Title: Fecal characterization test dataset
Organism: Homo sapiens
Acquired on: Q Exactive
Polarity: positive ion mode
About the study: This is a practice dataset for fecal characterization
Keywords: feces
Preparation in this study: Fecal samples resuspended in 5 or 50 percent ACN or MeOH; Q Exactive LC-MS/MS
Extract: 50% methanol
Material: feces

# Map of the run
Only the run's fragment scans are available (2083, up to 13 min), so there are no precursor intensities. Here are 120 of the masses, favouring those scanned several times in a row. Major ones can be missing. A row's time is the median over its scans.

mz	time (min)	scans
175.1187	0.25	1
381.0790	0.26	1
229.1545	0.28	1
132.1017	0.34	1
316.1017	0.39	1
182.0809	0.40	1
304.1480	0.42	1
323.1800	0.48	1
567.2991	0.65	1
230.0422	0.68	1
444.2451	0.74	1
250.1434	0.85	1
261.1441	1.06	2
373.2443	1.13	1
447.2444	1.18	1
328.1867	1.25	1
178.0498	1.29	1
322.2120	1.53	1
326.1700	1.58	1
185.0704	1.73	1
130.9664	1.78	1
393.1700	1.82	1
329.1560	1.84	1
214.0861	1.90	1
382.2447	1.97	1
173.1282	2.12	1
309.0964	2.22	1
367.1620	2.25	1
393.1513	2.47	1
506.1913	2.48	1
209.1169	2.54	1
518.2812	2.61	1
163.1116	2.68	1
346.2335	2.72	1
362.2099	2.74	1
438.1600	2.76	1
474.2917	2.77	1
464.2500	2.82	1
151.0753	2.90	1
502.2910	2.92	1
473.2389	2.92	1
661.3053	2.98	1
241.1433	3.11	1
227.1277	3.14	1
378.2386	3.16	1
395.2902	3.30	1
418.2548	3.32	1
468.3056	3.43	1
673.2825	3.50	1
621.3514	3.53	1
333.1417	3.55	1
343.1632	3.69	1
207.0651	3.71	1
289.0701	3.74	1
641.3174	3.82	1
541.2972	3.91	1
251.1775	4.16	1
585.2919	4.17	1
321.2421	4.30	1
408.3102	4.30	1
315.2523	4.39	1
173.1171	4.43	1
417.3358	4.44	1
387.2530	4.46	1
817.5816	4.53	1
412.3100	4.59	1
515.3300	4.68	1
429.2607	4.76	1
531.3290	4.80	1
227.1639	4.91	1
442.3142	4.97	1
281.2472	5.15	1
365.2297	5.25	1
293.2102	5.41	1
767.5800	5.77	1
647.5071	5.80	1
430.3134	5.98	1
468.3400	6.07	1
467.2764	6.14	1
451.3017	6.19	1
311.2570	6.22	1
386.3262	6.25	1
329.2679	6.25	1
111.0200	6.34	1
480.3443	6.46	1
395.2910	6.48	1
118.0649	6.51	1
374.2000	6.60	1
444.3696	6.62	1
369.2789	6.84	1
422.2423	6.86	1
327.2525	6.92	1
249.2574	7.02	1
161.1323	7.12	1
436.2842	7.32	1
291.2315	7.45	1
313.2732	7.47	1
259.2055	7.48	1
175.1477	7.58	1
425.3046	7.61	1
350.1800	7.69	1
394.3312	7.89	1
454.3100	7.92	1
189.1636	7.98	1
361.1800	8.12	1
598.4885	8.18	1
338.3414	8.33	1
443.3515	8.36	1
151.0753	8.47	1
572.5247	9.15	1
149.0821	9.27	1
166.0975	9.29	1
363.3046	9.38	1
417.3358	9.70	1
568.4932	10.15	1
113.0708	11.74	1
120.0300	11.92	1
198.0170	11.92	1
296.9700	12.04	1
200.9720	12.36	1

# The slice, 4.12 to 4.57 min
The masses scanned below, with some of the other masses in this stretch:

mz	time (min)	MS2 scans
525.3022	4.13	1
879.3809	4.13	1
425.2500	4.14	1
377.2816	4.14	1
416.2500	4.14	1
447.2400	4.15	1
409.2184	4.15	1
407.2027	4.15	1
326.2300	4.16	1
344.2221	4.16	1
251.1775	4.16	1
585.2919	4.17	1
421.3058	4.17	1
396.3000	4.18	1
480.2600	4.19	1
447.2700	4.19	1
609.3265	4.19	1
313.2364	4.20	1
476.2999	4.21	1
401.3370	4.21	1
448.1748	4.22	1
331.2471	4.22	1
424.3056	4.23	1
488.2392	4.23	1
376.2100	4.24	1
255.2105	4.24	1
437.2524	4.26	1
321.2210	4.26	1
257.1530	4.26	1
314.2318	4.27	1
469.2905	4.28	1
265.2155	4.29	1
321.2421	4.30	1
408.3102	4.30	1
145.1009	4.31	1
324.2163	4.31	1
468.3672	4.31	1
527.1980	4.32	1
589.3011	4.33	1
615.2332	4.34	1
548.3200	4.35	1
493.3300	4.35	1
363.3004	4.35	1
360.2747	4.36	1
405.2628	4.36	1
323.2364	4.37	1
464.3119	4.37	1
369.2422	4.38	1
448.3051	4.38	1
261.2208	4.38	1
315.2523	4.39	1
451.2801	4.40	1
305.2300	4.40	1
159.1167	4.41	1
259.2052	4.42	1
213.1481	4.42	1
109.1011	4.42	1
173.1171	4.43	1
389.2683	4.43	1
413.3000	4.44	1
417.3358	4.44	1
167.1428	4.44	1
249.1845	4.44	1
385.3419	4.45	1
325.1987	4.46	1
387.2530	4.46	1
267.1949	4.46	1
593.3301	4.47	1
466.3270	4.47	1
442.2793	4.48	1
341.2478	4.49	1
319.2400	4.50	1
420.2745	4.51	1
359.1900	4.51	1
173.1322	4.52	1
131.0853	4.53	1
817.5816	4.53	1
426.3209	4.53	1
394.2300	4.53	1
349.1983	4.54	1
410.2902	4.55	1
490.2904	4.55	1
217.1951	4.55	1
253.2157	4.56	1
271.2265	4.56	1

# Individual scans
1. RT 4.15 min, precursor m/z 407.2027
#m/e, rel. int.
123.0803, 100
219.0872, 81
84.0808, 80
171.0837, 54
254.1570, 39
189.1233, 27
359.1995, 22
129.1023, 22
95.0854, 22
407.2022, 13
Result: Likely formula C18H34N2O4S2 ([M+H]+, ion C18H35N2O4S2+). (p = 0.93). Likely class: Carboxylic acids and derivatives.
Annotated peaks: 84.0808: C5H10N+ | 95.0854: C7H11+ | 123.0803: C8H11O+ | 129.1023: C6H13N2O+ | 171.0837: C9H15OS+ | 189.1233: C8H17N2O3+ | 219.0872: C10H19OS2+ | 254.1570: C14H24NOS+ | 359.1995: C17H31N2O4S+ | 407.2022: C18H35N2O4S2+ precursor
Chance of each structure for C18H34N2O4S2 [M+H]+: CSCCC(CCCCC(=O)NCCCCC(NC(C)=O)C(=O)O)SC (in silico) (12%) | not listed (88%)

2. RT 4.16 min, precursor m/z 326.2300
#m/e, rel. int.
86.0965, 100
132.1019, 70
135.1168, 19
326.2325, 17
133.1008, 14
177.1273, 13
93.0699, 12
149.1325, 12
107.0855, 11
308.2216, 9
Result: Small ions: 132.1019 C6H14NO2+, 107.0855 C8H11+, 93.0699 C7H9+, 86.0965 C5H12N+. Possible markers: 86.0965 (leucine or isoleucine immonium). Formula candidates: C16H33NNaO4+, score 0.17. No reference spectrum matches.

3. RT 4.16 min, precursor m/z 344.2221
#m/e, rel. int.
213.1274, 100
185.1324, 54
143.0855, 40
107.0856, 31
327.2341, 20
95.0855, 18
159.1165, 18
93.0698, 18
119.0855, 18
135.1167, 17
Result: Composition C21H30NO3+; not identified further. (p = 0.98).
Annotated peaks: 93.0698: C7H9+ | 95.0855: C7H11+ | 107.0856: C8H11+ | 119.0855: C9H11+ | 135.1167: C10H15+ | 143.0855: C11H11+ | 159.1165: C12H15+ | 185.1324: C14H17+ | 213.1274: C15H17O+

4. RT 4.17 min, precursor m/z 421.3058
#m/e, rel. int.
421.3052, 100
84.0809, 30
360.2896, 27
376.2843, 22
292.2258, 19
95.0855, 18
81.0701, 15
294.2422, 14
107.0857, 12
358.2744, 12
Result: Likely formula C24H40N2O4 ([M+H]+, ion C24H41N2O4+). (p = 0.71).
Annotated peaks: 81.0701: C6H9+ | 84.0809: C5H10N+ | 95.0855: C7H11+ | 107.0857: C8H11+ | 292.2258: C18H30NO2+ | 294.2422: C18H32NO2+ | 358.2744: C23H36NO2+ | 360.2896: C23H38NO2+ | 376.2843: C23H38NO3+ | 421.3052: C24H41N2O4+ precursor

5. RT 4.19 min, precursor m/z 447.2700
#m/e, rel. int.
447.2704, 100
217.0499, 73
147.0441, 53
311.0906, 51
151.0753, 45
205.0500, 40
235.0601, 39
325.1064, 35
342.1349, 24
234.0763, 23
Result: Formula: undetermined. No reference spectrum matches.

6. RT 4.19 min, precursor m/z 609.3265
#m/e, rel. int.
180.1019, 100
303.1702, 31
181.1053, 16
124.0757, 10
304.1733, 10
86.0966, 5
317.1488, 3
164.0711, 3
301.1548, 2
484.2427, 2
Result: Best ion formula, uncertain: C33H45N4O7+. (p = 0.87).
Annotated peaks: 86.0966: C5H12N+ | 124.0757: C7H10NO+ | 180.1019: C10H14NO2+ | 303.1702: C17H23N2O3+

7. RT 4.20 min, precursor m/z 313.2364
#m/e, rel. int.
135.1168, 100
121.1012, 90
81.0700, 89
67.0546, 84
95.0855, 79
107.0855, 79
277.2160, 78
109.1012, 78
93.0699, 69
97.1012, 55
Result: Composition C18H33O4+; not identified further. (p = 1.00).
Annotated peaks: 67.0546: C5H7+ | 81.0700: C6H9+ | 93.0699: C7H9+ | 95.0855: C7H11+ | 97.1012: C7H13+ | 107.0855: C8H11+ | 109.1012: C8H13+ | 121.1012: C9H13+ | 135.1168: C10H15+ | 277.2160: C18H29O2+

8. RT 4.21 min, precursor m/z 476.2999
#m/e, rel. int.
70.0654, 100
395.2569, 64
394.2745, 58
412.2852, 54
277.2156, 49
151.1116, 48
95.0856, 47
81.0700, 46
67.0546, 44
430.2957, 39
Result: Likely formula C27H41NO6 ([M+H]+, ion C27H42NO6+). (p = 0.75).
Annotated peaks: 67.0546: C5H7+ | 70.0654: C4H8N+ | 81.0700: C6H9+ | 95.0856: C7H11+ | 151.1116: C10H15O+ | 277.2156: C18H29O2+ | 394.2745: C26H36NO2+ | 395.2569: C26H35O3+ | 412.2852: C26H38NO3+ | 430.2957: C26H40NO4+

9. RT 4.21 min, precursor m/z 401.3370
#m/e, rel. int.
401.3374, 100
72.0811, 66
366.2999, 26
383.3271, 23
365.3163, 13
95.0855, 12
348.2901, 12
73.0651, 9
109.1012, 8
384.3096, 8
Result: Likely formula C22H44N2O4 ([M+H]+, ion C22H45N2O4+). (p = 0.97).
Annotated peaks: 72.0811: C4H10N+ | 73.0651: C4H9O+ | 95.0855: C7H11+ | 109.1012: C8H13+ | 348.2901: C22H38NO2+ | 365.3163: C22H41N2O2+ | 366.2999: C22H40NO3+ | 383.3271: C22H43N2O3+ | 384.3096: C22H42NO4+ | 401.3374: C22H45N2O4+ precursor

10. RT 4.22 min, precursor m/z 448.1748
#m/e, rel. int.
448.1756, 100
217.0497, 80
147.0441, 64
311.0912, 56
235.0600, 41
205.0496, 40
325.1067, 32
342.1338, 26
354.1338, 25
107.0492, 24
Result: Likely formula C26H25NO6 ([M+H]+, ion C26H26NO6+). (p = 0.91).
Annotated peaks: 107.0492: C7H7O+ | 147.0441: C9H7O2+ | 205.0496: C11H9O4+ | 217.0497: C12H9O4+ | 235.0600: C12H11O5+ | 311.0912: C18H15O5+ | 325.1067: C19H17O5+ | 342.1338: C19H20NO5+ | 354.1338: C20H20NO5+ | 448.1756: C26H26NO6+ precursor

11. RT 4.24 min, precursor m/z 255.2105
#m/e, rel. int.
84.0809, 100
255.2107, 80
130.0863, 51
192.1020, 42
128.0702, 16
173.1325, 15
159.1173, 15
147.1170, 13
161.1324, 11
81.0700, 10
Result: Small ions: 173.1325 C13H17+, 161.1324 C12H17+, 159.1173 C12H15+, 147.1170 C11H15+, 81.0700 C6H9+. Formula: undetermined. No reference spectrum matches.

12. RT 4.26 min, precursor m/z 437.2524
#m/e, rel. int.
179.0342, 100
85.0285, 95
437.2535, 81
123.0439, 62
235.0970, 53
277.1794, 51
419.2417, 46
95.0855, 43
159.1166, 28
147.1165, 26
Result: The ion is best explained as C24H37O7+.
Annotated peaks: 85.0285: C4H5O2+ | 95.0855: C7H11+ | 123.0439: C7H7O2+ | 147.1165: C11H15+ | 159.1166: C12H15+ | 179.0342: C9H7O4+ | 235.0970: C13H15O4+ | 277.1794: C17H25O3+ | 419.2417: C24H35O6+ | 437.2535: C24H37O7+ precursor

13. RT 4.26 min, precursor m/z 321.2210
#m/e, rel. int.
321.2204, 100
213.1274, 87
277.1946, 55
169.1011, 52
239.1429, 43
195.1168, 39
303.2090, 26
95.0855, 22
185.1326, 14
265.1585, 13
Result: Best ion formula, uncertain: C23H29O+. (p = 0.75).
Annotated peaks: 95.0855: C7H11+ | 169.1011: C13H13+ | 185.1326: C14H17+ | 195.1168: C15H15+ | 213.1274: C15H17O+ | 239.1429: C17H19O+ | 265.1585: C19H21O+ | 277.1946: C21H25+ | 321.2204: C23H29O+ precursor

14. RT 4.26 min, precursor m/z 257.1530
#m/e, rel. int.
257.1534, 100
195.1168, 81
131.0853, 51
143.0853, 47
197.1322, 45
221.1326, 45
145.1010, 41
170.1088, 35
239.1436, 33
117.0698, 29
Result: Composition C17H21O2+; not identified further. (p = 1.00).
Annotated peaks: 117.0698: C9H9+ | 131.0853: C10H11+ | 143.0853: C11H11+ | 145.1010: C11H13+ | 170.1088: C13H14+• | 195.1168: C15H15+ | 197.1322: C15H17+ | 221.1326: C17H17+ | 239.1436: C17H19O+ | 257.1534: C17H21O2+ precursor

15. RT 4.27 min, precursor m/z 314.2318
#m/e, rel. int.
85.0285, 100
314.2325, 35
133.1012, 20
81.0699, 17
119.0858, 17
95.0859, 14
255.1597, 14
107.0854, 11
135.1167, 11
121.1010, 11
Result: Level 3: CAR 10:1 | C17H31NO4 | [M+H]+.
Annotated peaks: 81.0699: C6H9+ | 85.0285: C4H5O2+ | 95.0859: C7H11+ | 107.0854: C8H11+ | 119.0858: C9H11+ | 121.1010: C9H13+ | 133.1012: C10H13+ | 135.1167: C10H15+ | 255.1597: C14H23O4+ | 314.2325: C17H32NO4+ precursor

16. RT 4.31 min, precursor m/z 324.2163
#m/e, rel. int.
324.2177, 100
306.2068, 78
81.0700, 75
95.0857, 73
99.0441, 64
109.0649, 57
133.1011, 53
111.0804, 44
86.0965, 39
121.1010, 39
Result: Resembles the [M+H]+ spectrum of 1-methyl-4-(6-methylhept-5-en-2-yl)-2,3-dioxabicyclo[2.2.2]oct-5-ene (CC(C)=CCCC(C)C12C=CC(C)(CC1)OO2, m/z 237.1849); the precursor differs by +C3H5NO2. Formula C18H29NO4, [M+H]+. The formula is firmer than the structure.
Annotated peaks: 81.0700: C6H9+ | 95.0857: C7H11+ | 111.0804: C7H11O+ | 121.1010: C9H13+ | 133.1011: C10H13+ | 306.2068: C18H28NO3+ | 324.2177: C18H30NO4+ precursor

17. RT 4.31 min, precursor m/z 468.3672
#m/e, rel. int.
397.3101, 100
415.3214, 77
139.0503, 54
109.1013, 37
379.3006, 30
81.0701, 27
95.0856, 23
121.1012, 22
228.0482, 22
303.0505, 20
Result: Likely formula C27H46O5 ([M+NH4]+, ion C27H50NO5+). (p = 0.92). Likely class: Steroids and steroid derivatives.
Annotated peaks: 81.0701: C6H9+ | 95.0856: C7H11+ | 109.1013: C8H13+ | 121.1012: C9H13+ | 379.3006: C27H39O+ | 397.3101: C27H41O2+ | 415.3214: C27H43O3+

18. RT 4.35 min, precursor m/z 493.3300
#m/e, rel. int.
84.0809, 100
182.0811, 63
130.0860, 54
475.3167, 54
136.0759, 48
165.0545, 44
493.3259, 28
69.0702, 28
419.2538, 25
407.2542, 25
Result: Small ions: 136.0759 C8H10NO+, 130.0860 C6H12NO2+, 84.0809 C5H10N+, 69.0702 C5H9+. Possible markers: 136.0759 (tyrosine immonium), 84.0809 (lysine or pipecolate immonium). Formula: undetermined. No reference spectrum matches.

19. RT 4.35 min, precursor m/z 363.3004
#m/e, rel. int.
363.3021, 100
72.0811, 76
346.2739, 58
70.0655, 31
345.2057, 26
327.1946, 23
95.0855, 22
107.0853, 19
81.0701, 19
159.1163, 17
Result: Best ion formula, uncertain: C22H39N2O2+. (p = 0.76).
Annotated peaks: 70.0655: C4H8N+ | 72.0811: C4H10N+ | 81.0701: C6H9+ | 95.0855: C7H11+ | 107.0853: C8H11+ | 159.1163: C12H15+ | 346.2739: C22H36NO2+ | 363.3021: C22H39N2O2+ precursor

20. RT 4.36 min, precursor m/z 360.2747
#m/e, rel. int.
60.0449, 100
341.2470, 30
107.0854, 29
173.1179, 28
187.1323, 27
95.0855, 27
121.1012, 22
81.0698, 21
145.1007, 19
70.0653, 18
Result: Likely formula C19H37NO5 ([M+H]+, ion C19H38NO5+). (p = 0.72).
Annotated peaks: 60.0449: C2H6NO+ | 70.0653: C4H8N+ | 81.0698: C6H9+ | 95.0855: C7H11+ | 107.0854: C8H11+ | 121.1012: C9H13+ | 145.1007: C11H13+ | 173.1179: C9H17O3+ | 187.1323: C10H19O3+

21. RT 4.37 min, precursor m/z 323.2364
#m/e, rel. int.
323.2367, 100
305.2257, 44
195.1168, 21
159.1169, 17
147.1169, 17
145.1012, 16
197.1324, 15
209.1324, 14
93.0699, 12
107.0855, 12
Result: Composition C23H31O+; not identified further. (p = 0.98).
Annotated peaks: 93.0699: C7H9+ | 107.0855: C8H11+ | 145.1012: C11H13+ | 147.1169: C11H15+ | 159.1169: C12H15+ | 195.1168: C15H15+ | 197.1324: C15H17+ | 209.1324: C16H17+ | 305.2257: C23H29+ | 323.2367: C23H31O+ precursor

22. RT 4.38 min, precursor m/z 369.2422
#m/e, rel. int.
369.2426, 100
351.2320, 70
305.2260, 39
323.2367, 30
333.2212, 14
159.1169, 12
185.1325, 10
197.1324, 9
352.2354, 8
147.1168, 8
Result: Composition C24H33O3+; not identified further. (p = 1.00). Likely class: Steroids and steroid derivatives. May be an in-source fragment.
Annotated peaks: 147.1168: C11H15+ | 159.1169: C12H15+ | 185.1325: C14H17+ | 197.1324: C15H17+ | 305.2260: C23H29+ | 323.2367: C23H31O+ | 333.2212: C24H29O+ | 351.2320: C24H31O2+ | 369.2426: C24H33O3+ precursor

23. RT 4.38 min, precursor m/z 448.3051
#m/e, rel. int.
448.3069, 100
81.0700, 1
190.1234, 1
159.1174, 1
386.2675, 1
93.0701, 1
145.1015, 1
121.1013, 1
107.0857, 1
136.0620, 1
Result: Best ion formula, uncertain: C26H42NO5+. (p = 0.87).
Annotated peaks: 81.0700: C6H9+ | 93.0701: C7H9+ | 107.0857: C8H11+ | 121.1013: C9H13+ | 145.1015: C11H13+ | 159.1174: C12H15+ | 190.1234: C12H16NO+ | 386.2675: C24H36NO3+ | 448.3069: C26H42NO5+ precursor

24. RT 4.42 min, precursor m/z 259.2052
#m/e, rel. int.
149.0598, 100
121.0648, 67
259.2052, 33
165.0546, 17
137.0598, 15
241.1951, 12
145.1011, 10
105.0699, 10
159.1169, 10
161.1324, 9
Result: Best ion formula, uncertain: C18H27O+. Some main peaks are unassigned, so the spectrum may be mixed.

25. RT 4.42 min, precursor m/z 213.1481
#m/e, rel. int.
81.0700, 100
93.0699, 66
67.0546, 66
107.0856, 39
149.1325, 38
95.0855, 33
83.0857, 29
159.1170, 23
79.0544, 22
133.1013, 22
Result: Formula only (level 4): ion C12H21O3+; adduct uncertain.
Annotated peaks: 67.0546: C5H7+ | 79.0544: C6H7+ | 81.0700: C6H9+ | 83.0857: C6H11+ | 93.0699: C7H9+ | 95.0855: C7H11+ | 107.0856: C8H11+ | 133.1013: C10H13+ | 149.1325: C11H17+ | 159.1170: C12H15+

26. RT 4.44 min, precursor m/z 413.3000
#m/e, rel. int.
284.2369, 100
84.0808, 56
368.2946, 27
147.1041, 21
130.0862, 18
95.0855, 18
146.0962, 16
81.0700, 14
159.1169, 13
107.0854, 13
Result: Small ions: 159.1169 C12H15+, 146.0962 C10H12N+, 130.0862 C6H12NO2+, 107.0854 C8H11+, 95.0855 C7H11+, 84.0808 C5H10N+, 81.0700 C6H9+. Possible markers: 84.0808 (lysine or pipecolate immonium). Formula candidates: C22H41N2O5+, score 0.44. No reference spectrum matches.

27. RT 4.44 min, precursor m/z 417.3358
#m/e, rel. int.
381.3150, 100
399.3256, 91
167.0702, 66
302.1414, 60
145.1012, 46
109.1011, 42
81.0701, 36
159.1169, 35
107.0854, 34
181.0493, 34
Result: Composition C27H45O3+; not identified further. (p = 1.00). Likely class: Steroids and steroid derivatives.
Annotated peaks: 81.0701: C6H9+ | 107.0854: C8H11+ | 109.1011: C8H13+ | 145.1012: C11H13+ | 159.1169: C12H15+ | 167.0702: C9H11O3+ | 381.3150: C27H41O+ | 399.3256: C27H43O2+

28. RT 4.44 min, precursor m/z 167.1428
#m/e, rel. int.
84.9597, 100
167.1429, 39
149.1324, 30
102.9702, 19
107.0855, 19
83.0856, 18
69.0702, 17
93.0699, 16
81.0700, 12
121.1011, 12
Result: Composition C11H19O+; not identified further. (p = 1.00).
Annotated peaks: 69.0702: C5H9+ | 81.0700: C6H9+ | 83.0856: C6H11+ | 93.0699: C7H9+ | 107.0855: C8H11+ | 121.1011: C9H13+ | 149.1324: C11H17+ | 167.1429: C11H19O+ precursor

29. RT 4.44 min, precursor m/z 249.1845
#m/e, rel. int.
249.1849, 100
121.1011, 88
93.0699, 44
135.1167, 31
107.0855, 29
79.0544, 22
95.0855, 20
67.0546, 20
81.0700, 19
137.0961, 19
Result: Composition C16H25O2+; not identified further. (p = 1.00).
Annotated peaks: 67.0546: C5H7+ | 79.0544: C6H7+ | 81.0700: C6H9+ | 93.0699: C7H9+ | 95.0855: C7H11+ | 107.0855: C8H11+ | 121.1011: C9H13+ | 135.1167: C10H15+ | 137.0961: C9H13O+ | 249.1849: C16H25O2+ precursor

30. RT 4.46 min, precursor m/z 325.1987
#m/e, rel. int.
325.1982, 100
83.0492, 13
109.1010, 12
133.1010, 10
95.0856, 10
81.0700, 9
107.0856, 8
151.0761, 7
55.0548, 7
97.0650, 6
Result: Small ions: 133.1010 C10H13+, 109.1010 C8H13+, 107.0856 C8H11+, 97.0650 C6H9O+, 95.0856 C7H11+, 83.0492 C5H7O+, 81.0700 C6H9+, 55.0548 C4H7+. Formula: undetermined. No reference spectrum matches.

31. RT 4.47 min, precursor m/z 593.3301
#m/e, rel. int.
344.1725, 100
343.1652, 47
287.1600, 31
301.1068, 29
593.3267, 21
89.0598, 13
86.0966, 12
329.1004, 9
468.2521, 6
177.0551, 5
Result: Best ion formula, uncertain: C33H45N4O6+. A better scan would help confirm this. (p = 0.81).
Annotated peaks: 86.0966: C5H12N+ | 177.0551: C10H9O3+ | 287.1600: C13H23N2O5+ | 301.1068: C17H17O5+ | 343.1652: C19H23N2O4+ | 344.1725: C19H24N2O4+• | 468.2521: C31H34NO3+ | 593.3267: C33H45N4O6+ precursor
Chance of each structure for C33H44N4O6 [M+H]+: Urobilinogen, CCC1=C(C)C(Cc2[nH]c(Cc3[nH]c(CC4NC(=O)C(C)=C4CC)c(C)c3CCC(=O)O)c(CCC(=O)O)c2C)NC1=O (37%) | CCC=C(C)C(Cc1[nH]c(C=C2N=C(CC3NC(=O)C(C)=C3CC)C(C)=C2CCC(=O)O)c(CCC(=O)O)c1C)NC=O (6%) | not listed (57%)

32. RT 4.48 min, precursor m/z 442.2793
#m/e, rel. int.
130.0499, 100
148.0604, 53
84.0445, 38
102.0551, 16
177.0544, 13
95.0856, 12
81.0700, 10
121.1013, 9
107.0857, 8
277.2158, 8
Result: Likely formula C23H39NO7 ([M+H]+, ion C23H40NO7+). (p = 0.74). Likely class: Carboxylic acids and derivatives.
Annotated peaks: 81.0700: C6H9+ | 84.0445: C4H6NO+ | 95.0856: C7H11+ | 102.0551: C4H8NO2+ | 107.0857: C8H11+ | 121.1013: C9H13+ | 130.0499: C5H8NO3+ | 148.0604: C5H10NO4+ | 177.0544: C10H9O3+ | 277.2158: C18H29O2+

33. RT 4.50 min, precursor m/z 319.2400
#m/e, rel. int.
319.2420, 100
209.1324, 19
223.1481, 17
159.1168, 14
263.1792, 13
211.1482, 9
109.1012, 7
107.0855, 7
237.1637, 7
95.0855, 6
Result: Best ion formula, uncertain: C24H31+. (p = 0.77).
Annotated peaks: 95.0855: C7H11+ | 107.0855: C8H11+ | 109.1012: C8H13+ | 159.1168: C12H15+ | 209.1324: C16H17+ | 211.1482: C16H19+ | 223.1481: C17H19+ | 237.1637: C18H21+ | 263.1792: C20H23+ | 319.2420: C24H31+ precursor

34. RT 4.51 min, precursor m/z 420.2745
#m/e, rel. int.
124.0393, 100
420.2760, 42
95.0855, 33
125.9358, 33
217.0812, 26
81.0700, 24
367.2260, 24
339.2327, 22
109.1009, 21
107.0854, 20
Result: Best ion formula, uncertain: C24H38NO5+. (p = 0.80).
Annotated peaks: 81.0700: C6H9+ | 95.0855: C7H11+ | 107.0854: C8H11+ | 109.1009: C8H13+ | 124.0393: C6H6NO2+ | 339.2327: C23H31O2+ | 367.2260: C24H31O3+ | 420.2760: C24H38NO5+ precursor

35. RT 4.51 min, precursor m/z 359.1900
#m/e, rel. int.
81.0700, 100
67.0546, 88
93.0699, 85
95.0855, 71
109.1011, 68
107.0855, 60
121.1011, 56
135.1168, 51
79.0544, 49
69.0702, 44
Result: Small ions: 135.1168 C10H15+, 121.1011 C9H13+, 109.1011 C8H13+, 107.0855 C8H11+, 95.0855 C7H11+, 93.0699 C7H9+, 81.0700 C6H9+, 79.0544 C6H7+, 69.0702 C5H9+, 67.0546 C5H7+. Formula candidates: C14H31O10+, score 0.46. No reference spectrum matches.

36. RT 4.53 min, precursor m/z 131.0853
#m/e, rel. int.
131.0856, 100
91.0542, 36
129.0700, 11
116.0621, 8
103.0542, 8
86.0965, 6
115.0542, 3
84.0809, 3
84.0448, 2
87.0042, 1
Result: Neutral losses: C2H4 to 103.0542. Small ions: 129.0700 C10H9+, 115.0542 C9H7+, 103.0542 C8H7+, 91.0542 C7H7+. Possible markers: 91.0542 (benzyl or tropylium). Formula: undetermined. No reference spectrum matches.

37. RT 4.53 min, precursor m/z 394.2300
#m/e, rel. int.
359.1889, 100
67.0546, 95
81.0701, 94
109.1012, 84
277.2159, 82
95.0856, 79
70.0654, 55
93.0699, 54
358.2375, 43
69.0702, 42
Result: Small ions: 109.1012 C8H13+, 95.0856 C7H11+, 93.0699 C7H9+, 81.0701 C6H9+, 70.0654 C4H8N+, 69.0702 C5H9+, 67.0546 C5H7+. Possible markers: 70.0654 (proline immonium). Formula: undetermined. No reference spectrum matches.

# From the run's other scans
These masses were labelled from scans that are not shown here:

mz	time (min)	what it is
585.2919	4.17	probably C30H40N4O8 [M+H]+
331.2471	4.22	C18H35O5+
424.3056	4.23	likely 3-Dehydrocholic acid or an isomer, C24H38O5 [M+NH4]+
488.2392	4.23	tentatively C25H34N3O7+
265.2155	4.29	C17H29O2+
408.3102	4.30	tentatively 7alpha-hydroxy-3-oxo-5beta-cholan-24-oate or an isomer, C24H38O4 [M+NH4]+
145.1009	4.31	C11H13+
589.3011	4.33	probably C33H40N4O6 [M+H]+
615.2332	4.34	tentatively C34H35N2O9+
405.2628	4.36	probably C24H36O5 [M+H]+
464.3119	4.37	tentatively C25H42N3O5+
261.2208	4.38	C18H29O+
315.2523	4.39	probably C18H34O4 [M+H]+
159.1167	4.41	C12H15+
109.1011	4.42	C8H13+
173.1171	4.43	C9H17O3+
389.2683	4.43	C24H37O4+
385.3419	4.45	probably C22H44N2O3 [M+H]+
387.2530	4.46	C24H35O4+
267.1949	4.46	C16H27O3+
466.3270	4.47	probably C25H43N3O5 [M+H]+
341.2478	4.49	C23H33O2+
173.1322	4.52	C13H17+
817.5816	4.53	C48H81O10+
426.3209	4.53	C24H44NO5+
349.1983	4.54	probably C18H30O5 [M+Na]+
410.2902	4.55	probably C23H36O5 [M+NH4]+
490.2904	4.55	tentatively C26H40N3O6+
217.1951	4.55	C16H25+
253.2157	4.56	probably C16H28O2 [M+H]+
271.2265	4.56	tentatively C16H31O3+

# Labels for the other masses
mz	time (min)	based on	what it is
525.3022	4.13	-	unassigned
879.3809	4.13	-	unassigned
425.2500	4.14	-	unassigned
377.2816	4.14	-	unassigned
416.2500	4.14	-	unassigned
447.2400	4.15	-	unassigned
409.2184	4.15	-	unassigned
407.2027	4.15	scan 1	probably C18H34N2O4S2 [M+H]+
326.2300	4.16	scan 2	unassigned
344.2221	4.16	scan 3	C21H30NO3+
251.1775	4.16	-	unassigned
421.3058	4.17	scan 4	probably C24H40N2O4 [M+H]+
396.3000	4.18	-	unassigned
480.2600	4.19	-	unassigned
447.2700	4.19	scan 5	unassigned
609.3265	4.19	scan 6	tentatively C33H45N4O7+
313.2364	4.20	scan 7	C18H33O4+
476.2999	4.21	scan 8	probably C27H41NO6 [M+H]+
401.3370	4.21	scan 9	probably C22H44N2O4 [M+H]+
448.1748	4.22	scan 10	probably C26H25NO6 [M+H]+
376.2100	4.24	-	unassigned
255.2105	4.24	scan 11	unassigned
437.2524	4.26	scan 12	C24H37O7+
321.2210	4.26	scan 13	tentatively C23H29O+
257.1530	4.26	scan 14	C17H21O2+
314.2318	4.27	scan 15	CAR 10:1, C17H31NO4 [M+H]+
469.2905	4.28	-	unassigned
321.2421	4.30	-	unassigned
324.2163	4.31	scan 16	probably C18H29NO4 [M+H]+
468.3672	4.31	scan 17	probably C27H46O5 [M+NH4]+
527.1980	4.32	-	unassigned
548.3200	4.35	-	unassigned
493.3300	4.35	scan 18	unassigned
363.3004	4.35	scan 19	tentatively C22H39N2O2+
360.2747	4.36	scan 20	probably C19H37NO5 [M+H]+
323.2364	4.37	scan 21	C23H31O+
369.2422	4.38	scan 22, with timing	probably [M+H-2H2O]+ of the molecule that gives 405.2628 (C24H36O5)
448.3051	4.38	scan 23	tentatively C26H42NO5+
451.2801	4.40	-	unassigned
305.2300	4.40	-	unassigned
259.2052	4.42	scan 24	tentatively C18H27O+ (the spectrum may be mixed)
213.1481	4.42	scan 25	C12H21O3+
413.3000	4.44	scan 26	unassigned
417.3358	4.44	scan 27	C27H45O3+
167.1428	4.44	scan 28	C11H19O+
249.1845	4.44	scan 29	C16H25O2+
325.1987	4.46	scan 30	unassigned
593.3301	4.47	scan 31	tentatively C33H45N4O6+
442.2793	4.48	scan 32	probably C23H39NO7 [M+H]+
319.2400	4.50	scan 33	tentatively C24H31+
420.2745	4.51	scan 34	tentatively C24H38NO5+
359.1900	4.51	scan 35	unassigned
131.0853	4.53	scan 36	unassigned
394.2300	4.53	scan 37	unassigned

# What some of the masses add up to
- At 4.36 min, 2 masses probably come from one molecule, C24H36O5: 405.2628 [M+H]+ and 369.2422 [M+H-2H2O]+.